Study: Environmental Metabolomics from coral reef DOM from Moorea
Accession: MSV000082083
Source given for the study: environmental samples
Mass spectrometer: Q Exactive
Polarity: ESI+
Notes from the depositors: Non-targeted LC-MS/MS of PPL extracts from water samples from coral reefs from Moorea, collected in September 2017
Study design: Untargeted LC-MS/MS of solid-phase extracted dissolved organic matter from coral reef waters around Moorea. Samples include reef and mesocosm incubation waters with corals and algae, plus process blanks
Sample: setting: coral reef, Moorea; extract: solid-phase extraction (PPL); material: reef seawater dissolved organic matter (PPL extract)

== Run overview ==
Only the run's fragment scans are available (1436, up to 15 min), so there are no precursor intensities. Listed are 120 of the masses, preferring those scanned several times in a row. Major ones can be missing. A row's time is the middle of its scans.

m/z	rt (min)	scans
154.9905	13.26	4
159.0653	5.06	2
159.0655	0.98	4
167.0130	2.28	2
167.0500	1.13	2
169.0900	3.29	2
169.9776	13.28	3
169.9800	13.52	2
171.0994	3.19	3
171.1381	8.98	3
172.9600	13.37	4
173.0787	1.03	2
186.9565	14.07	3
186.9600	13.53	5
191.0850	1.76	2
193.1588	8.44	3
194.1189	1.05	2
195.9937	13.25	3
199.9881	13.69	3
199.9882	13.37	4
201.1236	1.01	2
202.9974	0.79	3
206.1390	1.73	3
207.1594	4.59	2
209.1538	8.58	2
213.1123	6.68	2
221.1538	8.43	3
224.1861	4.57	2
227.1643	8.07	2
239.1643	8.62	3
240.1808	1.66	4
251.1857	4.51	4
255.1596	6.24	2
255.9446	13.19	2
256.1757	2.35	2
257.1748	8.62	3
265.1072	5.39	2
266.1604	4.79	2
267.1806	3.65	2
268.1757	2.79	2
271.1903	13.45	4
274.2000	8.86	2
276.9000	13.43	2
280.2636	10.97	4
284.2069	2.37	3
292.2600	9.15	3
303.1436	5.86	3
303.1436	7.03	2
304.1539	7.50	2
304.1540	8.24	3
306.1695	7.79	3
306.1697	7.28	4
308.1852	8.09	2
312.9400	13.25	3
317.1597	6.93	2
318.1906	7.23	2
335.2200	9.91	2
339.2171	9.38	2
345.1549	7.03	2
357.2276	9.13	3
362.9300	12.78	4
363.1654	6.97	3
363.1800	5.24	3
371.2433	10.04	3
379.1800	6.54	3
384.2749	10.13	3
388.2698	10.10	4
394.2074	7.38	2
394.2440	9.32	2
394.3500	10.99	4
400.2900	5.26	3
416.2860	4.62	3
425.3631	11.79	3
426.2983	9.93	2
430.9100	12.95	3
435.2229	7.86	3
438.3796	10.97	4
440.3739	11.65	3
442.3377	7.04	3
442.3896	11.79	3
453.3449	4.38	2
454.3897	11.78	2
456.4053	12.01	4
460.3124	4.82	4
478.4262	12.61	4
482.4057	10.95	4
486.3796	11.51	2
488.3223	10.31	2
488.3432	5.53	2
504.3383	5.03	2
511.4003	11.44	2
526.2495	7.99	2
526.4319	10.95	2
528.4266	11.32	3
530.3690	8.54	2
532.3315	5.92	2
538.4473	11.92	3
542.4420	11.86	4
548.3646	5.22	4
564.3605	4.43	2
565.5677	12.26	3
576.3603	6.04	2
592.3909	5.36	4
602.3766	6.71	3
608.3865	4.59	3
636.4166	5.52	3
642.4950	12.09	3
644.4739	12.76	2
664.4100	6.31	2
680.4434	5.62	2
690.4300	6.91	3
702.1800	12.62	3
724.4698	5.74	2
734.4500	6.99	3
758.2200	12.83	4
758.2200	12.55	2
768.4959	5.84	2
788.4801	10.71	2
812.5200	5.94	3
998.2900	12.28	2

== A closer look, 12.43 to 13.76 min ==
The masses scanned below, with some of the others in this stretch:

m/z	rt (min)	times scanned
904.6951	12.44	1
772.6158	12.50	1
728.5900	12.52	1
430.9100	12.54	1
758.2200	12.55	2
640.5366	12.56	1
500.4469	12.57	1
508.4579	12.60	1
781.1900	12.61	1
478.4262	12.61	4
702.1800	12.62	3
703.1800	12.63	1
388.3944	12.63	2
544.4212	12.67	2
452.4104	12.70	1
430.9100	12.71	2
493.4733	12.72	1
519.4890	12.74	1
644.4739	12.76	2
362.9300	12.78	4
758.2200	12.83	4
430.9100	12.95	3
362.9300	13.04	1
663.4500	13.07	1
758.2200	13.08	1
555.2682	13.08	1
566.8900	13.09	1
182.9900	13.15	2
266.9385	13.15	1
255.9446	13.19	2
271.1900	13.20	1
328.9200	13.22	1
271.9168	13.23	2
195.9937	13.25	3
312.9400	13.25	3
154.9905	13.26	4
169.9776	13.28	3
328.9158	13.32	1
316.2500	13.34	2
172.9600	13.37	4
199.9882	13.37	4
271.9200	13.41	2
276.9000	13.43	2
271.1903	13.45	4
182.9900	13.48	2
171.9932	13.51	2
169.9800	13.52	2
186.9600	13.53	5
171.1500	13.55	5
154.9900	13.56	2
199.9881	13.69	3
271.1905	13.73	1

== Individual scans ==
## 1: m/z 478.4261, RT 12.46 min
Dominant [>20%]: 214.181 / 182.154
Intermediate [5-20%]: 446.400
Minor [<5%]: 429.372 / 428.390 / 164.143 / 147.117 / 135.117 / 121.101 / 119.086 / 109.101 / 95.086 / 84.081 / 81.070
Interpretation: The ion is C30H56NO3+.
Fragment ions:
  81.070: C6H9+
  182.154: C11H20NO+
  214.181: C12H24NO2+
  446.400: C29H52NO2+ (CH4O lost)

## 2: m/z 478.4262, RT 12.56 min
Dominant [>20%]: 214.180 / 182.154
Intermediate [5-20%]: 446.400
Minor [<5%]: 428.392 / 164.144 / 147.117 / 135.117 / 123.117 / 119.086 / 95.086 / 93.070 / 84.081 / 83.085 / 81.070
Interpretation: C30H56NO3+; most likely C30H55NO3 as [M+H]+. No structure assigned.
Fragment ions:
  182.154: C11H20NO+
  214.180: C12H24NO2+
  446.400: C29H52NO2+ (CH4O lost)

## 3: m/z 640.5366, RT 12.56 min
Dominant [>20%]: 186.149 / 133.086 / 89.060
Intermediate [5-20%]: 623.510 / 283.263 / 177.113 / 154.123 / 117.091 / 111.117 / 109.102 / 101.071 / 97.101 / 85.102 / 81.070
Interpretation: The ion is C34H74NO9+.
Fragment ions:
  81.070: C6H9+
  85.102: C6H13+
  97.101: C7H13+
  109.102: C8H13+
  111.117: C8H15+
  117.091: C6H13O2+
  154.123: C9H16NO+
  186.149: C10H20NO2+
  283.263: C18H35O2+
  623.510: C34H71O9+ (NH3 lost)

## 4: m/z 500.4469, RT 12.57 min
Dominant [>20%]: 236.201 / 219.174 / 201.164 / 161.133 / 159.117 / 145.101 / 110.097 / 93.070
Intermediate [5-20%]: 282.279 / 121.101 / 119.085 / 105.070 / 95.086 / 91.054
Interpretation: The ion is C33H58NO2+.
Fragment ions:
  91.054: C7H7+
  93.070: C7H9+
  95.086: C7H11+
  105.070: C8H9+
  110.097: C7H12N+
  119.085: C9H11+
  121.101: C9H13+
  145.101: C11H13+
  159.117: C12H15+
  161.133: C12H17+
  201.164: C15H21+
  219.174: C15H23O+
  236.201: C15H26NO+
  282.279: C18H36NO+

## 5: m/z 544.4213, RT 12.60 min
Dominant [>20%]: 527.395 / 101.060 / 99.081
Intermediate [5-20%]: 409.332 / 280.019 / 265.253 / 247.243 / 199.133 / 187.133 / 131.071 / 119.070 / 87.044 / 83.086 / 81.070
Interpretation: C30H58NO7+; most likely C30H54O7 as [M+NH4]+. No structure assigned.
Fragment ions:
  81.070: C6H9+
  83.086: C6H11+
  87.044: C4H7O2+
  99.081: C6H11O+
  101.060: C5H9O2+
  119.070: C5H11O3+
  131.071: C6H11O3+
  187.133: C10H19O3+
  199.133: C11H19O3+
  247.243: C18H31+
  265.253: C18H33O+
  409.332: C25H45O4+ (C5H13NO3 lost)
  527.395: C30H55O7+ (NH3 lost)

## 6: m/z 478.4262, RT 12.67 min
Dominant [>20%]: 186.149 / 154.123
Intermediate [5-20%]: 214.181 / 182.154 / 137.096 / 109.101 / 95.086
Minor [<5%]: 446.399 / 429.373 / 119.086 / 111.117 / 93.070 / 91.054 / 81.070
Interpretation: C30H56NO3+; most likely C30H55NO3 as [M+H]+. No structure assigned.
Ranked candidates for C30H55NO3 [M+H]+:
  CCCCCCCCC=CCCCCCCCCCC(=O)NCC1(CC(=O)OC)CCCCC1 (in silico), p=14%
  none of these, p=86%
Fragment ions:
  95.086: C7H11+
  109.101: C8H13+
  119.086: C9H11+
  137.096: C9H13O+
  154.123: C9H16NO+
  182.154: C11H20NO+
  186.149: C10H20NO2+
  214.181: C12H24NO2+
  446.399: C29H52NO2+ (CH4O lost)

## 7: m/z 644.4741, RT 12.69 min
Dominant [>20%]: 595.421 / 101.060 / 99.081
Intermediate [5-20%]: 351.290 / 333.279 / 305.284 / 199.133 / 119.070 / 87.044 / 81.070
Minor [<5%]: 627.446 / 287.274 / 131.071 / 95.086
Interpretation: C35H66NO9+; most likely C35H62O9 as [M+NH4]+. No structure assigned.
Fragment ions:
  81.070: C6H9+
  87.044: C4H7O2+
  99.081: C6H11O+
  101.060: C5H9O2+
  119.070: C5H11O3+
  199.133: C11H19O3+
  305.284: C21H37O+
  333.279: C22H37O2+
  351.290: C22H39O3+
  595.421: C34H59O8+

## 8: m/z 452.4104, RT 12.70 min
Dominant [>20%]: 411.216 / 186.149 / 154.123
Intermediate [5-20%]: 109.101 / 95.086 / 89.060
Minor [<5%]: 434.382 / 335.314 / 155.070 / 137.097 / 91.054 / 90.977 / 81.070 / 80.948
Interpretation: C28H54NO3+; most likely C28H53NO3 as [M+H]+. No structure assigned.
Ranked candidates for C28H53NO3 [M+H]+:
  CCCCCCCCCCCCCCCCCC(=O)NCC1(CC(=O)OC)CCCCC1 (in silico), p=14%
  CCCCCCCCCCCCCCCCCCC(=O)NCC1(CC(=O)O)CCCCC1 (in silico), p=6%
  none of these, p=80%
Fragment ions:
  95.086: C7H11+
  109.101: C8H13+
  154.123: C9H16NO+
  186.149: C10H20NO2+

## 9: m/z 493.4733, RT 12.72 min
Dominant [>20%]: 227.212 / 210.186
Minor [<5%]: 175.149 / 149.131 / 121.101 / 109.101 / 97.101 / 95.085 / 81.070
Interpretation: Tentative composition C31H61N2O2+.
Fragment ions:
  210.186: C13H24NO+
  227.212: C13H27N2O+

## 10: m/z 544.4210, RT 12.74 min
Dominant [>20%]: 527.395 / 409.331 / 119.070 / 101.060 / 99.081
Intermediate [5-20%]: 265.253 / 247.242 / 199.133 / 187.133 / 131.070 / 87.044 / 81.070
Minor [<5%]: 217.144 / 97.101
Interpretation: C30H58NO7+; most likely C30H54O7 as [M+NH4]+. No structure assigned.
Fragment ions:
  81.070: C6H9+
  87.044: C4H7O2+
  97.101: C7H13+
  99.081: C6H11O+
  101.060: C5H9O2+
  119.070: C5H11O3+
  131.070: C6H11O3+
  187.133: C10H19O3+
  199.133: C11H19O3+
  217.144: C11H21O4+
  247.242: C18H31+
  265.253: C18H33O+
  409.331: C25H45O4+ (C5H13NO3 lost)
  527.395: C30H55O7+ (NH3 lost)

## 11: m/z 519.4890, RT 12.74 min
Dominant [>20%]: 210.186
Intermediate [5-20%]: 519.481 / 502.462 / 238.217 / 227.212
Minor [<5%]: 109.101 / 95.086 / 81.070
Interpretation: The ion is C33H63N2O2+.
Fragment ions:
  210.186: C13H24NO+
  227.212: C13H27N2O+
  238.217: C15H28NO+
  502.462: C33H60NO2+ (NH3 lost)

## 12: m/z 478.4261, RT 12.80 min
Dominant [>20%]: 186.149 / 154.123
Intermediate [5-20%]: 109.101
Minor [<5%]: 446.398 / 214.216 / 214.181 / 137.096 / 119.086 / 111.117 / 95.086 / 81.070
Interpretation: The ion is C30H56NO3+.
Fragment ions:
  109.101: C8H13+
  154.123: C9H16NO+
  186.149: C10H20NO2+

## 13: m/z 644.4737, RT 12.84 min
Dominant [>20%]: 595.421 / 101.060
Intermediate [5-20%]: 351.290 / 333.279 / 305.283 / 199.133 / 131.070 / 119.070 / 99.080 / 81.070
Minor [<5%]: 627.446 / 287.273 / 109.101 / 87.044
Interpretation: C35H66NO9+; most likely C35H62O9 as [M+NH4]+. No structure assigned.
Fragment ions:
  81.070: C6H9+
  99.080: C6H11O+
  101.060: C5H9O2+
  119.070: C5H11O3+
  131.070: C6H11O3+
  199.133: C11H19O3+
  305.283: C21H37O+
  333.279: C22H37O2+
  351.290: C22H39O3+
  595.421: C34H59O8+

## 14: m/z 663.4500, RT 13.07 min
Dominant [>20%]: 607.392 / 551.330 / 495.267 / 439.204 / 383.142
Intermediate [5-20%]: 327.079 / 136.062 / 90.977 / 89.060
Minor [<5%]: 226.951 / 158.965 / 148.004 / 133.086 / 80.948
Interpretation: Small ions: 136.062 C5H6N5+, 89.060 C4H9O2+. No formula scored well. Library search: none.

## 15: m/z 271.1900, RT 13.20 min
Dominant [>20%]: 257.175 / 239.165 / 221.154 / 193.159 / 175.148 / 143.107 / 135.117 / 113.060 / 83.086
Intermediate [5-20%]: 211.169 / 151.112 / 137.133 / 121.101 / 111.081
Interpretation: C15H27O4+; most likely C15H26O4 as [M+H]+. No structure assigned.
Fragment ions:
  83.086: C6H11+ (C9H16O4 lost)
  111.081: C7H11O+ (C8H16O3 lost)
  113.060: C6H9O2+ (C9H18O2 lost)
  121.101: C9H13+ (C6H14O4 lost)
  135.117: C10H15+ (C5H12O4 lost)
  137.133: C10H17+ (C5H10O4 lost)
  143.107: C8H15O2+ (C7H12O2 lost)
  151.112: C10H15O+ (C5H12O3 lost)
  175.148: C13H19+
  193.159: C13H21O+ (C2H6O3 lost)
  211.169: C13H23O2+ (C2H4O2 lost)
  221.154: C14H21O2+
  239.165: C14H23O3+ (CH4O lost)
  257.175: C14H25O4+ (CH2 lost)

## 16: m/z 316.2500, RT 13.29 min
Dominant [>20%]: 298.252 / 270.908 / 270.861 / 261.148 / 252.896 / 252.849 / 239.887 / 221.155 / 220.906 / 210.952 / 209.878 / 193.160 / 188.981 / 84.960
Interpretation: Tentative composition C17H34NO4+. This scan alone may not settle the call.

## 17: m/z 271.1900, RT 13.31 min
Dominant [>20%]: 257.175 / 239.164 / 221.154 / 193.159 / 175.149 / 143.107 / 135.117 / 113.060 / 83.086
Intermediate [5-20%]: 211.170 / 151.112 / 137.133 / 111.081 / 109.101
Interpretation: C15H27O4+; most likely C15H26O4 as [M+H]+. No structure assigned.
Fragment ions:
  83.086: C6H11+ (C9H16O4 lost)
  109.101: C8H13+ (C7H14O4 lost)
  111.081: C7H11O+ (C8H16O3 lost)
  113.060: C6H9O2+ (C9H18O2 lost)
  135.117: C10H15+ (C5H12O4 lost)
  137.133: C10H17+ (C5H10O4 lost)
  143.107: C8H15O2+ (C7H12O2 lost)
  151.112: C10H15O+ (C5H12O3 lost)
  175.149: C13H19+
  193.159: C13H21O+ (C2H6O3 lost)
  211.170: C13H23O2+ (C2H4O2 lost)
  221.154: C14H21O2+
  239.164: C14H23O3+ (CH4O lost)
  257.175: C14H25O4+ (CH2 lost)

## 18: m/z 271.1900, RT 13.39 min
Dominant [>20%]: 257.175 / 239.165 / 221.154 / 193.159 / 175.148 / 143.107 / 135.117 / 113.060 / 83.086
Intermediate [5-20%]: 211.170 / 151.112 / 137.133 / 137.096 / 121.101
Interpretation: C15H27O4+; most likely C15H26O4 as [M+H]+. No structure assigned.
Fragment ions:
  83.086: C6H11+ (C9H16O4 lost)
  113.060: C6H9O2+ (C9H18O2 lost)
  121.101: C9H13+ (C6H14O4 lost)
  135.117: C10H15+ (C5H12O4 lost)
  137.096: C9H13O+ (C6H14O3 lost)
  137.133: C10H17+ (C5H10O4 lost)
  143.107: C8H15O2+ (C7H12O2 lost)
  151.112: C10H15O+ (C5H12O3 lost)
  175.148: C13H19+
  193.159: C13H21O+ (C2H6O3 lost)
  211.170: C13H23O2+ (C2H4O2 lost)
  221.154: C14H21O2+
  239.165: C14H23O3+ (CH4O lost)
  257.175: C14H25O4+ (CH2 lost)

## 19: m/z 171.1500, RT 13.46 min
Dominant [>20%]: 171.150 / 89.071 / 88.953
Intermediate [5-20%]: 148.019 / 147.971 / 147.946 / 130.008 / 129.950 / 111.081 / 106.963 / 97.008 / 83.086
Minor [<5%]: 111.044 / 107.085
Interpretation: C9H19N2O+; most likely C9H18N2O as [M+H]+. No structure assigned.
Fragment ions:
  83.086: C6H11+ (C3H8N2O lost)
  89.071: C3H9N2O+ (C6H10 lost)
  107.085: C8H11+
  111.081: C7H11O+ (C2H8N2 lost)
  171.150: precursor

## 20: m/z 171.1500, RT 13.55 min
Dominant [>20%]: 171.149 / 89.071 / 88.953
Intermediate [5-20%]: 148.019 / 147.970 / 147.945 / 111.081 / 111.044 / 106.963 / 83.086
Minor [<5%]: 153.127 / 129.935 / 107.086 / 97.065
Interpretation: C9H19N2O+; most likely C9H18N2O as [M+H]+. No structure assigned.
Fragment ions:
  83.086: C6H11+ (C3H8N2O lost)
  89.071: C3H9N2O+ (C6H10 lost)
  97.065: C6H9O+ (C3H10N2 lost)
  107.086: C8H11+
  111.081: C7H11O+ (C2H8N2 lost)
  171.149: precursor

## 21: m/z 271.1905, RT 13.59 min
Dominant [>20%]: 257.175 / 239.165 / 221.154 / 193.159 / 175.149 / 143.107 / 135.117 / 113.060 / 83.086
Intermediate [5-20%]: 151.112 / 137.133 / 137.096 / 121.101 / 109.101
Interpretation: C15H27O4+; most likely C15H26O4 as [M+H]+. No structure assigned.
Fragment ions:
  83.086: C6H11+ (C9H16O4 lost)
  109.101: C8H13+ (C7H14O4 lost)
  113.060: C6H9O2+ (C9H18O2 lost)
  121.101: C9H13+ (C6H14O4 lost)
  135.117: C10H15+ (C5H12O4 lost)
  137.096: C9H13O+ (C6H14O3 lost)
  137.133: C10H17+ (C5H10O4 lost)
  143.107: C8H15O2+ (C7H12O2 lost)
  151.112: C10H15O+ (C5H12O3 lost)
  175.149: C13H19+
  193.159: C13H21O+ (C2H6O3 lost)
  221.154: C14H21O2+
  239.165: C14H23O3+ (CH4O lost)
  257.175: C14H25O4+ (CH2 lost)

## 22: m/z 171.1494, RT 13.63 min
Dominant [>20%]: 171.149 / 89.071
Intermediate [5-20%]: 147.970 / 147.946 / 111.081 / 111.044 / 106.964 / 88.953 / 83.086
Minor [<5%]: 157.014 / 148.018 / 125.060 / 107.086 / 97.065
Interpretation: C9H19N2O+; most likely C9H18N2O as [M+H]+. No structure assigned.
Fragment ions:
  83.086: C6H11+ (C3H8N2O lost)
  89.071: C3H9N2O+ (C6H10 lost)
  97.065: C6H9O+ (C3H10N2 lost)
  107.086: C8H11+
  111.081: C7H11O+ (C2H8N2 lost)
  171.149: precursor

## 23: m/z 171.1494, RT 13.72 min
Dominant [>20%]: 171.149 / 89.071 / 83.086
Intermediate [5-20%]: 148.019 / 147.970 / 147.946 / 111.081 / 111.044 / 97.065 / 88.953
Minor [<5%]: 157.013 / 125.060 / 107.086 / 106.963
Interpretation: C9H19N2O+; most likely C9H18N2O as [M+H]+. No structure assigned.
Fragment ions:
  83.086: C6H11+ (C3H8N2O lost)
  89.071: C3H9N2O+ (C6H10 lost)
  97.065: C6H9O+ (C3H10N2 lost)
  107.086: C8H11+
  111.081: C7H11O+ (C2H8N2 lost)
  171.149: precursor

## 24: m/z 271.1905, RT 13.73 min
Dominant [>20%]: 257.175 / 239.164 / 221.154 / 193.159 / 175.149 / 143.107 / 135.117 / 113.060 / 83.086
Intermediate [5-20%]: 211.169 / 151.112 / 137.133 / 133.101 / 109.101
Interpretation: C15H27O4+; most likely C15H26O4 as [M+H]+. No structure assigned.
Fragment ions:
  83.086: C6H11+ (C9H16O4 lost)
  109.101: C8H13+ (C7H14O4 lost)
  113.060: C6H9O2+ (C9H18O2 lost)
  133.101: C10H13+
  135.117: C10H15+ (C5H12O4 lost)
  137.133: C10H17+ (C5H10O4 lost)
  143.107: C8H15O2+ (C7H12O2 lost)
  151.112: C10H15O+ (C5H12O3 lost)
  175.149: C13H19+
  193.159: C13H21O+ (C2H6O3 lost)
  211.169: C13H23O2+ (C2H4O2 lost)
  221.154: C14H21O2+
  239.164: C14H23O3+ (CH4O lost)
  257.175: C14H25O4+ (CH2 lost)

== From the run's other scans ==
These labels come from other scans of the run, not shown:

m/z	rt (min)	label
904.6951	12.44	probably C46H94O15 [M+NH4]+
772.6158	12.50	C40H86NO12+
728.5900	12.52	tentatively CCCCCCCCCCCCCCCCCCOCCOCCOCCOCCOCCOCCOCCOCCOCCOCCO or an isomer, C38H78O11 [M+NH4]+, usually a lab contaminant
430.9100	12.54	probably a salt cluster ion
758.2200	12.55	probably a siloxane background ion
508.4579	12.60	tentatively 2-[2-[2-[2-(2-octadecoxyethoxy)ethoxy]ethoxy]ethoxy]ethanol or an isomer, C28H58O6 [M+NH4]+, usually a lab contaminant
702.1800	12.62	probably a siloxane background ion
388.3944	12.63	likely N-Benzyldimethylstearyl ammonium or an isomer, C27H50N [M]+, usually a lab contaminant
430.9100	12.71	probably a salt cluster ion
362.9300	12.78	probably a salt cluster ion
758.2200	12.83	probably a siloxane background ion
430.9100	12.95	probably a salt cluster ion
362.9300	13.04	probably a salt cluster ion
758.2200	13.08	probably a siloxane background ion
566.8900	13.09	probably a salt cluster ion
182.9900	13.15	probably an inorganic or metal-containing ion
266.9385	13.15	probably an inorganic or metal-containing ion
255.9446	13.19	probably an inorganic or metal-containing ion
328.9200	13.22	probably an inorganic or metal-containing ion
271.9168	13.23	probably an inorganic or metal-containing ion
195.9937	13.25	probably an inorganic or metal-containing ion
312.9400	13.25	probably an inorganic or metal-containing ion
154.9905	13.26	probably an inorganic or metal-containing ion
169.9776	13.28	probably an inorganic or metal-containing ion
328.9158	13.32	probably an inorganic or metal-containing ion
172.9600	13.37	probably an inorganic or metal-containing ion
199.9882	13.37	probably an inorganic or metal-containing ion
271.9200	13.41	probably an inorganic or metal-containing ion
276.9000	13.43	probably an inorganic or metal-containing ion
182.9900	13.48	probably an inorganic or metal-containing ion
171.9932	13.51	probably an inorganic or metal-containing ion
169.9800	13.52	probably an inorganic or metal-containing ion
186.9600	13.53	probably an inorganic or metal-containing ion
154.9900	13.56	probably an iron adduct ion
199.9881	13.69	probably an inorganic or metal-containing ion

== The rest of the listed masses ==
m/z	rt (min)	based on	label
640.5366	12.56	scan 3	C34H74NO9+, in a PEG-type series, so probably a contaminant
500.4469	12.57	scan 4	C33H58NO2+
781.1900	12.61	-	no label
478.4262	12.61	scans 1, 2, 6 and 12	probably C30H55NO3 [M+H]+
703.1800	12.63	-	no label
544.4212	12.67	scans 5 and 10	probably C30H54O7 [M+NH4]+
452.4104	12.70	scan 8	probably C28H53NO3 [M+H]+
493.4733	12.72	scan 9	tentatively C31H61N2O2+
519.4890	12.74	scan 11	C33H63N2O2+
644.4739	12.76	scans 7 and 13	probably C35H62O9 [M+NH4]+
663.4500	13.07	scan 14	no label
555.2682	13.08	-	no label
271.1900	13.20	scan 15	probably C15H26O4 [M+H]+
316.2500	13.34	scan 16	tentatively C17H34NO4+
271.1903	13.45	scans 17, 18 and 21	probably C15H26O4 [M+H]+
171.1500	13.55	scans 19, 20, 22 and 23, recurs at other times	probably C9H18N2O [M+H]+ (perhaps background, or a peak's tail)
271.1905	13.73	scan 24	probably C15H26O4 [M+H]+